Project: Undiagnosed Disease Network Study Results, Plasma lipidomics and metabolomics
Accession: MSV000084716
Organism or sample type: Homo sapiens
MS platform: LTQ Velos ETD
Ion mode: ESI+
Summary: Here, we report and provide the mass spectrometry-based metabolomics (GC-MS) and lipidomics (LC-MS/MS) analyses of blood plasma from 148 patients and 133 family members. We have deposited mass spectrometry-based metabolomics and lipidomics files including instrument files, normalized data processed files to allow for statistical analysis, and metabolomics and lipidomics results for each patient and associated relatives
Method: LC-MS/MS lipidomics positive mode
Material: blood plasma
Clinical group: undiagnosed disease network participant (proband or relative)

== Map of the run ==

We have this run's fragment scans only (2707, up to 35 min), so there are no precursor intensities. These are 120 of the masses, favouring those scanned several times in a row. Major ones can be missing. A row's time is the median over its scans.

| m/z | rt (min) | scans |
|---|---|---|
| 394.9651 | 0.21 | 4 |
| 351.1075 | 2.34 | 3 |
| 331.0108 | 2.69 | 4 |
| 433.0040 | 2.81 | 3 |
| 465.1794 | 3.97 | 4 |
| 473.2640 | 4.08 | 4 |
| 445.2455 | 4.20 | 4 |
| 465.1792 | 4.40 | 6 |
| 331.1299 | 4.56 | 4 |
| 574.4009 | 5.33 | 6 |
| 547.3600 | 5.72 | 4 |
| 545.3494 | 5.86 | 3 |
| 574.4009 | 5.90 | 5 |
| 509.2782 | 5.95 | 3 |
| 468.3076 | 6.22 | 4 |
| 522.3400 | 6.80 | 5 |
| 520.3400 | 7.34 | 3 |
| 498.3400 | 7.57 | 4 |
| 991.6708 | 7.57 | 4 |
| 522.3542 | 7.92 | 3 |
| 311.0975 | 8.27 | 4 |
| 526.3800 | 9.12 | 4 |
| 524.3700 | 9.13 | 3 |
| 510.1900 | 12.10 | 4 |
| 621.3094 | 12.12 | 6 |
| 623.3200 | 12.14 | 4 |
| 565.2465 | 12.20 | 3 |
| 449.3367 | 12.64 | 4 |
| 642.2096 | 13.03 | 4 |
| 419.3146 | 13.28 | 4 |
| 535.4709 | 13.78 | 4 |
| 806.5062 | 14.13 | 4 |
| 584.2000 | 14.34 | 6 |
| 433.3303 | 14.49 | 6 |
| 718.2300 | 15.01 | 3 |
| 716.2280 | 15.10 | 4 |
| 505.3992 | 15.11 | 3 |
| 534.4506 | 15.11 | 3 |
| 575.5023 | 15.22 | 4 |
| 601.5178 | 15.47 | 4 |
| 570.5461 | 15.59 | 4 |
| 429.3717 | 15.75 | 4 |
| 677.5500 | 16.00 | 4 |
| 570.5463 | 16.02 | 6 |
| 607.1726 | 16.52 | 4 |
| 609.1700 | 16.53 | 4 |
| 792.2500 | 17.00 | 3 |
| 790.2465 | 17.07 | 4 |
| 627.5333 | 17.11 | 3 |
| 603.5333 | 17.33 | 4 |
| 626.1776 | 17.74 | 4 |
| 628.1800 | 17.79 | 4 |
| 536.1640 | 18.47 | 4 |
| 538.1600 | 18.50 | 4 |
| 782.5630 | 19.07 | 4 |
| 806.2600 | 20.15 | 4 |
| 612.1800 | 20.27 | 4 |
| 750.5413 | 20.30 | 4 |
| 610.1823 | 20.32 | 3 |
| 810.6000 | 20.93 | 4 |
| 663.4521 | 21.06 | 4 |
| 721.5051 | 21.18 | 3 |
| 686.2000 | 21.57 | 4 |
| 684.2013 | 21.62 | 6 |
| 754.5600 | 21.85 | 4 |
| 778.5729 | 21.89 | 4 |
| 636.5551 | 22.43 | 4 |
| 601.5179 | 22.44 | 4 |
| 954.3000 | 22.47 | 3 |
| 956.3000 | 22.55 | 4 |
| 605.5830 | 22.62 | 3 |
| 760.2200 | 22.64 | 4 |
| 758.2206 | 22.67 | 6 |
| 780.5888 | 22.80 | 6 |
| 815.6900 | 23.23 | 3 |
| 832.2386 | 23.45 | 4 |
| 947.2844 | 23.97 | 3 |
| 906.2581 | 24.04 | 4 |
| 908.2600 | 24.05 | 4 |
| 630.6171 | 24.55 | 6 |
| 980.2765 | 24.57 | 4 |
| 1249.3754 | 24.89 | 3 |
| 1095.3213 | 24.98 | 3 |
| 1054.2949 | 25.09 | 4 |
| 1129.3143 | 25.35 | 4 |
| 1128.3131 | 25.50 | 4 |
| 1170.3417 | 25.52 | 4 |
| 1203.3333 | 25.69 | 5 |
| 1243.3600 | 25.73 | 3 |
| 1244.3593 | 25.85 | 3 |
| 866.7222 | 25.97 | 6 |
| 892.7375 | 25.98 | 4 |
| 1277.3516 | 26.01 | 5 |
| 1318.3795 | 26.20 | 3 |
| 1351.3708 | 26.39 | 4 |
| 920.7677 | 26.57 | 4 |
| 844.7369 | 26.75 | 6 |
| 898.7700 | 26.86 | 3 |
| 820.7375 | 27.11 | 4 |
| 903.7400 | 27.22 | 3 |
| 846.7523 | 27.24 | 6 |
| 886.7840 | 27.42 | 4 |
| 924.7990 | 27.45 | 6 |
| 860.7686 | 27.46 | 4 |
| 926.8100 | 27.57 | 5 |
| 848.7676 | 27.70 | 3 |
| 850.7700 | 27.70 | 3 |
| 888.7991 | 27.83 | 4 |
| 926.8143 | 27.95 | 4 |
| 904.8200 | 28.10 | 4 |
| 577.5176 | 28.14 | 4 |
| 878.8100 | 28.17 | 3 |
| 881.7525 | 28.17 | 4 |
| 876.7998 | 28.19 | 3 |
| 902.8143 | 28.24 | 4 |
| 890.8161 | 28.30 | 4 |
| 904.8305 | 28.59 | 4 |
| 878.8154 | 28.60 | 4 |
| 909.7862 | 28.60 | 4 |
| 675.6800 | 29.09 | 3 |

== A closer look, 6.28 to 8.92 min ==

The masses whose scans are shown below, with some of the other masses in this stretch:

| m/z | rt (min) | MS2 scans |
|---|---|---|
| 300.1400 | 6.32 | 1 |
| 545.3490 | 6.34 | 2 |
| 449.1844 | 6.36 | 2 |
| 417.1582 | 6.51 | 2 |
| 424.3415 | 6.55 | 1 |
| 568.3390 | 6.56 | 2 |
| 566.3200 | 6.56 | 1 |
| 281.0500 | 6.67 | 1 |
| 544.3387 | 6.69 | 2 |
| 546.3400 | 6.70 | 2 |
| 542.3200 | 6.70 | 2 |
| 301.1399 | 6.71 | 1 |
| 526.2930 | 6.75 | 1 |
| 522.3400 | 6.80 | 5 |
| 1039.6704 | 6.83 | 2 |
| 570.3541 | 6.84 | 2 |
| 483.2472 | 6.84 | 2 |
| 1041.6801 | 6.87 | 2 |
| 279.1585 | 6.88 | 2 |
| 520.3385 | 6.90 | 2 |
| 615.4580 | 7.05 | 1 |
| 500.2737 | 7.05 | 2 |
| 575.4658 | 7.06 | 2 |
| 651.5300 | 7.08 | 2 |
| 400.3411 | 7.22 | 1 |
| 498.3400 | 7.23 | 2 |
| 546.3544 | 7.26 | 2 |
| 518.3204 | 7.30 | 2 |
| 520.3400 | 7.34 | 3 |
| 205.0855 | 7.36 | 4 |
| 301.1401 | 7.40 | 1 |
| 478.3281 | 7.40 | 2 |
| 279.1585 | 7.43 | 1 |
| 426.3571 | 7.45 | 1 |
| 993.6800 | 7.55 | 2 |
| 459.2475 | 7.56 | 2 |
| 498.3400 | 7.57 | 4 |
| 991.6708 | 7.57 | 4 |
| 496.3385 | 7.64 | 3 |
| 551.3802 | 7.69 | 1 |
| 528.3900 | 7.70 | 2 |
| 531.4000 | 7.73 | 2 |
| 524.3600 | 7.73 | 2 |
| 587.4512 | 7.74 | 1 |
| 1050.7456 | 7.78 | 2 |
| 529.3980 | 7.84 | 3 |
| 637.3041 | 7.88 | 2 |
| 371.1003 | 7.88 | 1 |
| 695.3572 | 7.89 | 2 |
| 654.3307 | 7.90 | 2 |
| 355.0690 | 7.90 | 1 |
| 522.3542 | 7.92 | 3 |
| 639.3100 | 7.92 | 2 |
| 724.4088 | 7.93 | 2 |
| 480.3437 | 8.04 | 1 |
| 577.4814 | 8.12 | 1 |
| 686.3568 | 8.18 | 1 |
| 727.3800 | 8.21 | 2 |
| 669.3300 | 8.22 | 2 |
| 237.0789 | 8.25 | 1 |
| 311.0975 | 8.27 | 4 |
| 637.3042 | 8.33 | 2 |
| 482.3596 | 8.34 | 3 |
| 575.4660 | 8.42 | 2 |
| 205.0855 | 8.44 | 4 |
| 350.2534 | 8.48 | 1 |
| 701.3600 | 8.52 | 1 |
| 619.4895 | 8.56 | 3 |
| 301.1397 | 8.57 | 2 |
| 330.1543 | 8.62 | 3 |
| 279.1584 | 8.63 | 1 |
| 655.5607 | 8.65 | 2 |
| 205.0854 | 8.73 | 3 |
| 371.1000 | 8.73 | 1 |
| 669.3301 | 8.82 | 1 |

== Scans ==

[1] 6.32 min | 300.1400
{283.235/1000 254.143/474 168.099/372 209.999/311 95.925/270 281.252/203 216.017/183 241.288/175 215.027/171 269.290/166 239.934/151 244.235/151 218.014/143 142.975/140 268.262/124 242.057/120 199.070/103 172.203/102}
Neutral losses: C5H8O4 to 168.099. No confident formula. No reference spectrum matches.

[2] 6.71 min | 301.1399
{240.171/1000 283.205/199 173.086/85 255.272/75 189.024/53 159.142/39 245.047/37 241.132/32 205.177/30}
Ion formula probably C16H22NaO4+. A better scan would help confirm this. Much of the strong signal is not assigned to this ion.

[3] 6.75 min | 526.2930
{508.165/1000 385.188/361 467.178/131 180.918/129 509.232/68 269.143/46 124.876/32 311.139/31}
Ion formula probably C27H45NO7P+. A better scan would help confirm this. Much of the strong signal is not assigned to this ion.

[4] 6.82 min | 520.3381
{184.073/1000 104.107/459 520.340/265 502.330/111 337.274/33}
Fragments are those of a lysophosphatidylcholine. Mass fits LPC 18:2, C26H50NO7P, as [M+H]+. The chain is known only by its carbons and double bonds.
Peak assignments:
520.340 precursor
502.330 C26H49NO6P+
184.073 C5H15NO4P+
104.107 C5H14NO+

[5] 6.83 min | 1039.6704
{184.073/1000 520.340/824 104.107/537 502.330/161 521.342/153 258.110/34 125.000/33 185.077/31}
Appears at about the same time as scan 4, and together they fit one molecule, C26H50NO7P, as [M+H]+ there and [2M+H]+ here. That would make the ion C52H101N2O14P2+.
Peak assignments:
184.073 C5H15NO4P+
104.107 C5H14NO+

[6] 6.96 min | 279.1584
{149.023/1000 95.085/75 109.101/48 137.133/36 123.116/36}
Tentatively Dibutyl phthalate, CCCCOC(=O)c1ccccc1C(=O)OCCCC or a related isomer (C16H22O4, [M+H]+). Class: Benzene and substituted derivatives.
Peak assignments:
149.023 C8H5O3+
109.101 C8H13+
95.085 C7H11+

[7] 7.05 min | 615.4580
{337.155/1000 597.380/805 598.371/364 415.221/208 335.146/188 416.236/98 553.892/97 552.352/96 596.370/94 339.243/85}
Ion formula probably C36H64NaO6+.

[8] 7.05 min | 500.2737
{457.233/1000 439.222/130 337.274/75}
A weak lead: LPE 18:2, C23H44NO7P, [M+Na]+.
Peak assignments:
457.233 C21H39NaO7P+
439.222 C21H37NaO6P+
337.274 C21H37O3+

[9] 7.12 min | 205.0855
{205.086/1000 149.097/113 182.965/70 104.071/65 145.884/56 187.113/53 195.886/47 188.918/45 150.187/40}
Ion formula probably C12H13O3+.

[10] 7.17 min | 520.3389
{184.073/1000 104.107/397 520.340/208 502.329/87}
Ion C26H51NO7P+, likely [M+H]+ of C26H50NO7P; structure open.
Peak assignments:
520.340 precursor
502.329 C26H49NO6P+
184.073 C5H15NO4P+
104.107 C5H14NO+

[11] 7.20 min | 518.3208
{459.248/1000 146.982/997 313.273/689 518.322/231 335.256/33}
A weak lead: LPC 16:0, C24H50NO7P, [M+Na]+.
Peak assignments:
518.322 precursor
459.248 C21H41NaO7P+
313.273 C19H37O3+
146.982 C2H5NaO4P+

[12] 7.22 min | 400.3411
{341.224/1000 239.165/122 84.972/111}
Composition C23H46NO4+; not identified further. Much of the strong signal is not assigned to this ion.

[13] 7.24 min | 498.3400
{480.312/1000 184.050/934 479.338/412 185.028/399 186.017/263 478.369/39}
Ion formula probably C27H48NO7+. A better scan would help confirm this.

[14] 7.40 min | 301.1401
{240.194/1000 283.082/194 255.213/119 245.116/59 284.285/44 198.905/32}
Composition C16H22NaO4+; not identified further. This ion alone may not settle the call. Much of the strong signal is not assigned to this ion.

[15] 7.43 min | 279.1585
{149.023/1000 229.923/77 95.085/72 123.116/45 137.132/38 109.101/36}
Tentatively Dibutyl phthalate, CCCCOC(=O)c1ccccc1C(=O)OCCCC or a related isomer (C16H22O4, [M+H]+). Class: Benzene and substituted derivatives.
Peak assignments:
149.023 C8H5O3+
123.116 C9H15+
95.085 C7H11+

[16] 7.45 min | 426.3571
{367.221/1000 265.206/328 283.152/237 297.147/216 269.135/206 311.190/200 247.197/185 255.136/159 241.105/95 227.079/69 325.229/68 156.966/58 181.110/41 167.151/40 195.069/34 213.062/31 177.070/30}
Ion formula probably C25H48NO4+. A better scan would help confirm this. Much of the strong signal is not assigned to this ion.

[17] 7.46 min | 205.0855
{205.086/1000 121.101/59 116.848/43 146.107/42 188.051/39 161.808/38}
Ion formula probably C12H13O3+.

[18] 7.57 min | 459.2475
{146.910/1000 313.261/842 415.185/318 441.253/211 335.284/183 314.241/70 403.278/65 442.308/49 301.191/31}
Ion formula probably C21H41NaO7P+. A better scan would help confirm this.

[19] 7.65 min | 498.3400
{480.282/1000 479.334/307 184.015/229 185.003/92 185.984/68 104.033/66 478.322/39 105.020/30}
Ion formula probably C27H48NO7+. A better scan would help confirm this. Much of the strong signal is not assigned to this ion.

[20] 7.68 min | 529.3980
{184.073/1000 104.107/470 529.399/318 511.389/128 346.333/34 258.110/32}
Neutral losses: H2O to 511.389. Tentative formulas, best first: C32H53N2O4+ 0.84. The first would be C32H52N2O4 as [M+H]+. Assuming C32H53N2O4+: assigned product ions: 511.389 C32H51N2O3+, 104.107 C5H14NO+. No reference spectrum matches.

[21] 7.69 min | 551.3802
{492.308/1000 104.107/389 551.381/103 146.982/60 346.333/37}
Neutral losses: C3H9N to 492.308. Low-mass fragments fit 104.107 C5H14NO+. Possible markers: 104.107 (choline). No confident formula. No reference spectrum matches.

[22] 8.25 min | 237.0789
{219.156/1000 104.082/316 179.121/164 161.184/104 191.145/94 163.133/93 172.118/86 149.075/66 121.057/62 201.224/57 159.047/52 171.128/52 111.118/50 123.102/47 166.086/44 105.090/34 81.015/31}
No confident formula. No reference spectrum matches.

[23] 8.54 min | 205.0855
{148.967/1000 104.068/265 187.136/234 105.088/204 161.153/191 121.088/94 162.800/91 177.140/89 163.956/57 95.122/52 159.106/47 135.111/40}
Ion formula probably C12H13O3+. A better scan would help confirm this. Much of the strong signal is not assigned to this ion.

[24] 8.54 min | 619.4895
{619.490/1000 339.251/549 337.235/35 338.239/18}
Ion formula probably C36H68NaO6+.
Peak assignments:
619.490 precursor
339.251 C18H36NaO4+
337.235 C18H34NaO4+

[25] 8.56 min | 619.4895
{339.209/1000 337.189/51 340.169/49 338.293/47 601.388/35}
Ion formula probably C36H68NaO6+. A better scan would help confirm this.

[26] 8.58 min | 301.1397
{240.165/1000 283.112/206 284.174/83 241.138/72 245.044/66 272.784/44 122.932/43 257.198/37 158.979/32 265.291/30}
Ion formula probably C16H22NaO4+. A better scan would help confirm this. Much of the strong signal is not assigned to this ion.

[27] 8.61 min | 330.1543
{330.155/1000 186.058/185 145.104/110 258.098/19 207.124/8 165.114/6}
Tentative formulas, best first: C16H28NO2S2+ 0.35. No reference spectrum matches.

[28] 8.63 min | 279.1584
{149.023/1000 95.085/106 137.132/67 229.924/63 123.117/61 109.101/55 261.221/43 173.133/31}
Ion C16H23O4+, likely [M+H]+ of C16H22O4; structure open. Class: Benzene and substituted derivatives.
Peak assignments:
149.023 C8H5O3+
137.132 C10H17+
123.117 C9H15+
109.101 C8H13+
95.085 C7H11+

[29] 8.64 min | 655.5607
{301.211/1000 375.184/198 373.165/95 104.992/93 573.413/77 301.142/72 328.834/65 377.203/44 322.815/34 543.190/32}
Tentative formulas, best first: C38H75N2O6+ 0.15. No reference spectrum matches.

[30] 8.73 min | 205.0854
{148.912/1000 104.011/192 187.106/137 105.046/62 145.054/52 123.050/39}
Ion formula probably C12H13O3+. A better scan would help confirm this. Much of the strong signal is not assigned to this ion.

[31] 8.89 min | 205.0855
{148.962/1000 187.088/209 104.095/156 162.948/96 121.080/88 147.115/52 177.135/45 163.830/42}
Ion formula probably C12H13O3+. A better scan would help confirm this. Much of the strong signal is not assigned to this ion.

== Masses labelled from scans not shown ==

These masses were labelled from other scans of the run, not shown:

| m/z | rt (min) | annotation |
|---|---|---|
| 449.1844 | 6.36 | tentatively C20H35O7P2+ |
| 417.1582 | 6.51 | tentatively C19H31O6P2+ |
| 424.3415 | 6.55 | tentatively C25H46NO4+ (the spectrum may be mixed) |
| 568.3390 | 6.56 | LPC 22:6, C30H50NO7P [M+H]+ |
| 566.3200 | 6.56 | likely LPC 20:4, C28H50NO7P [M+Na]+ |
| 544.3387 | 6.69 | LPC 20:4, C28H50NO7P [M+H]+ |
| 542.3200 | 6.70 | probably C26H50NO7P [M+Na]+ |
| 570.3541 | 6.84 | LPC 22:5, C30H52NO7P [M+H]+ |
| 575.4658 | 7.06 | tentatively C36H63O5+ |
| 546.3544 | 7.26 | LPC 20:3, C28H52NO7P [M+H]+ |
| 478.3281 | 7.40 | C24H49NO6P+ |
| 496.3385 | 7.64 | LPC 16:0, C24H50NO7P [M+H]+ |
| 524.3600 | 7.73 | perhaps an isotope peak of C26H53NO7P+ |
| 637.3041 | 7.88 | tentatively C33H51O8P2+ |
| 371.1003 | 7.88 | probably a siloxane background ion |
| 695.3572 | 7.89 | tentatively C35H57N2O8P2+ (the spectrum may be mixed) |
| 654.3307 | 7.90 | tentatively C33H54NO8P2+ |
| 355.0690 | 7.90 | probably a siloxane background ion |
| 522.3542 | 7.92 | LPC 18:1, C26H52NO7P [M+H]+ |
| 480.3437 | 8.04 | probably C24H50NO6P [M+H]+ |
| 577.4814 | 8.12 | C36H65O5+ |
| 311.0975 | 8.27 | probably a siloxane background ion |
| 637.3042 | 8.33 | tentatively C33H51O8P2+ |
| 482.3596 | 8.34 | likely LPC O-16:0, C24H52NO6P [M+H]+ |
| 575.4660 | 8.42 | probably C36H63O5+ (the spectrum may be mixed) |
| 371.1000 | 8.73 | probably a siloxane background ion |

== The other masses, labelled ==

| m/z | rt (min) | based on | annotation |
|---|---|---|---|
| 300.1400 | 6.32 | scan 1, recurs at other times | unlabelled (perhaps background, or a peak's tail) |
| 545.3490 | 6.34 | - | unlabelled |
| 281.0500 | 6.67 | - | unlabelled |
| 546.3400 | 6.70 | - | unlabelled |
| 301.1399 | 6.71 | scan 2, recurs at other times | tentatively C16H22NaO4+ (the spectrum may be mixed) (perhaps background, or a peak's tail) |
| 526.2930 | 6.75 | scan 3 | tentatively C27H45NO7P+ (the spectrum may be mixed) |
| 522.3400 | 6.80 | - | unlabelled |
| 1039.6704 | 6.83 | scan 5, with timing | probably [2M+H]+ of the molecule that gives 520.3385 (LPC 18:2) |
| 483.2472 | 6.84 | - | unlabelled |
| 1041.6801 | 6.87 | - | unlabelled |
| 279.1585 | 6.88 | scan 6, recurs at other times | tentatively Dibutyl phthalate or an isomer, C16H22O4 [M+H]+, usually a lab contaminant (perhaps background, or a peak's tail) |
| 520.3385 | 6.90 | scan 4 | LPC 18:2, C26H50NO7P [M+H]+ |
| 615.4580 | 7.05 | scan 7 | tentatively C36H64NaO6+ |
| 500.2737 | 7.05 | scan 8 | tentatively LPE 18:2, C23H44NO7P [M+Na]+ |
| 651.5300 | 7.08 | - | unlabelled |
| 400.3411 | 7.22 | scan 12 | probably C23H46NO4+ (the spectrum may be mixed) |
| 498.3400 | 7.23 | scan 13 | tentatively C27H48NO7+ |
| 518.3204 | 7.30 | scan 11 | tentatively LPC 16:0, C24H50NO7P [M+Na]+ |
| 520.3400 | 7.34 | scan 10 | probably C26H50NO7P [M+H]+ |
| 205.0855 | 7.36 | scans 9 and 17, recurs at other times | tentatively C12H13O3+ (perhaps background, or a peak's tail) |
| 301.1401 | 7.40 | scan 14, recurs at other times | probably C16H22NaO4+ (the spectrum may be mixed) (perhaps background, or a peak's tail) |
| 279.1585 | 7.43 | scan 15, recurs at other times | tentatively Dibutyl phthalate or an isomer, C16H22O4 [M+H]+, usually a lab contaminant (perhaps background, or a peak's tail) |
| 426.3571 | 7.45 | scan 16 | tentatively C25H48NO4+ (the spectrum may be mixed) |
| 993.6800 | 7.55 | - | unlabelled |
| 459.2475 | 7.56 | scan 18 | tentatively C21H41NaO7P+ |
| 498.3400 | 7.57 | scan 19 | tentatively C27H48NO7+ (the spectrum may be mixed) |
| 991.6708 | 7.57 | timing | probably [2M+H]+ of the molecule that gives 496.3385 (LPC 16:0) |
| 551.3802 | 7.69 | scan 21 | unlabelled |
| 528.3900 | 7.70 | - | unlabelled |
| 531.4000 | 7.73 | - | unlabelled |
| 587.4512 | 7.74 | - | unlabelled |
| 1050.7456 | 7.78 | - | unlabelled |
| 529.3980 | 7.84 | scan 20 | unlabelled |
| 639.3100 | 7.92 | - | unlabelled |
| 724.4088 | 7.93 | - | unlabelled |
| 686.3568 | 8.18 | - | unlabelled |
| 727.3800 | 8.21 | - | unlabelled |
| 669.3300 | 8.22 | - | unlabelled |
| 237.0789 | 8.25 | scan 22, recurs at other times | unlabelled (perhaps background, or a peak's tail) |
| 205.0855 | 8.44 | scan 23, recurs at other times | tentatively C12H13O3+ (the spectrum may be mixed) (perhaps background, or a peak's tail) |
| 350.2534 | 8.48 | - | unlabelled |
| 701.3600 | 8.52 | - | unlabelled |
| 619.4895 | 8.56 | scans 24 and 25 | tentatively C36H68NaO6+ |
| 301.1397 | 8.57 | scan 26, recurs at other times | tentatively C16H22NaO4+ (the spectrum may be mixed) (perhaps background, or a peak's tail) |
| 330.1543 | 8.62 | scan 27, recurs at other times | unlabelled (perhaps background, or a peak's tail) |
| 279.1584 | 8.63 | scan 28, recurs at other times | probably C16H22O4 [M+H]+ (perhaps background, or a peak's tail) |
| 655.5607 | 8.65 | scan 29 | unlabelled |
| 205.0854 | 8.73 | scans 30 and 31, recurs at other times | tentatively C12H13O3+ (the spectrum may be mixed) (perhaps background, or a peak's tail) |
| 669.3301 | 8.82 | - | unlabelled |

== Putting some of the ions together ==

- At 6.90 min, 2 masses probably come from one molecule, LPC 18:2 (C26H50NO7P): 520.3385 [M+H]+ and 1039.6704 [2M+H]+.
- At 7.64 min, 2 masses probably come from one molecule, LPC 16:0 (C24H50NO7P): 496.3385 [M+H]+ and 991.6708 [2M+H]+.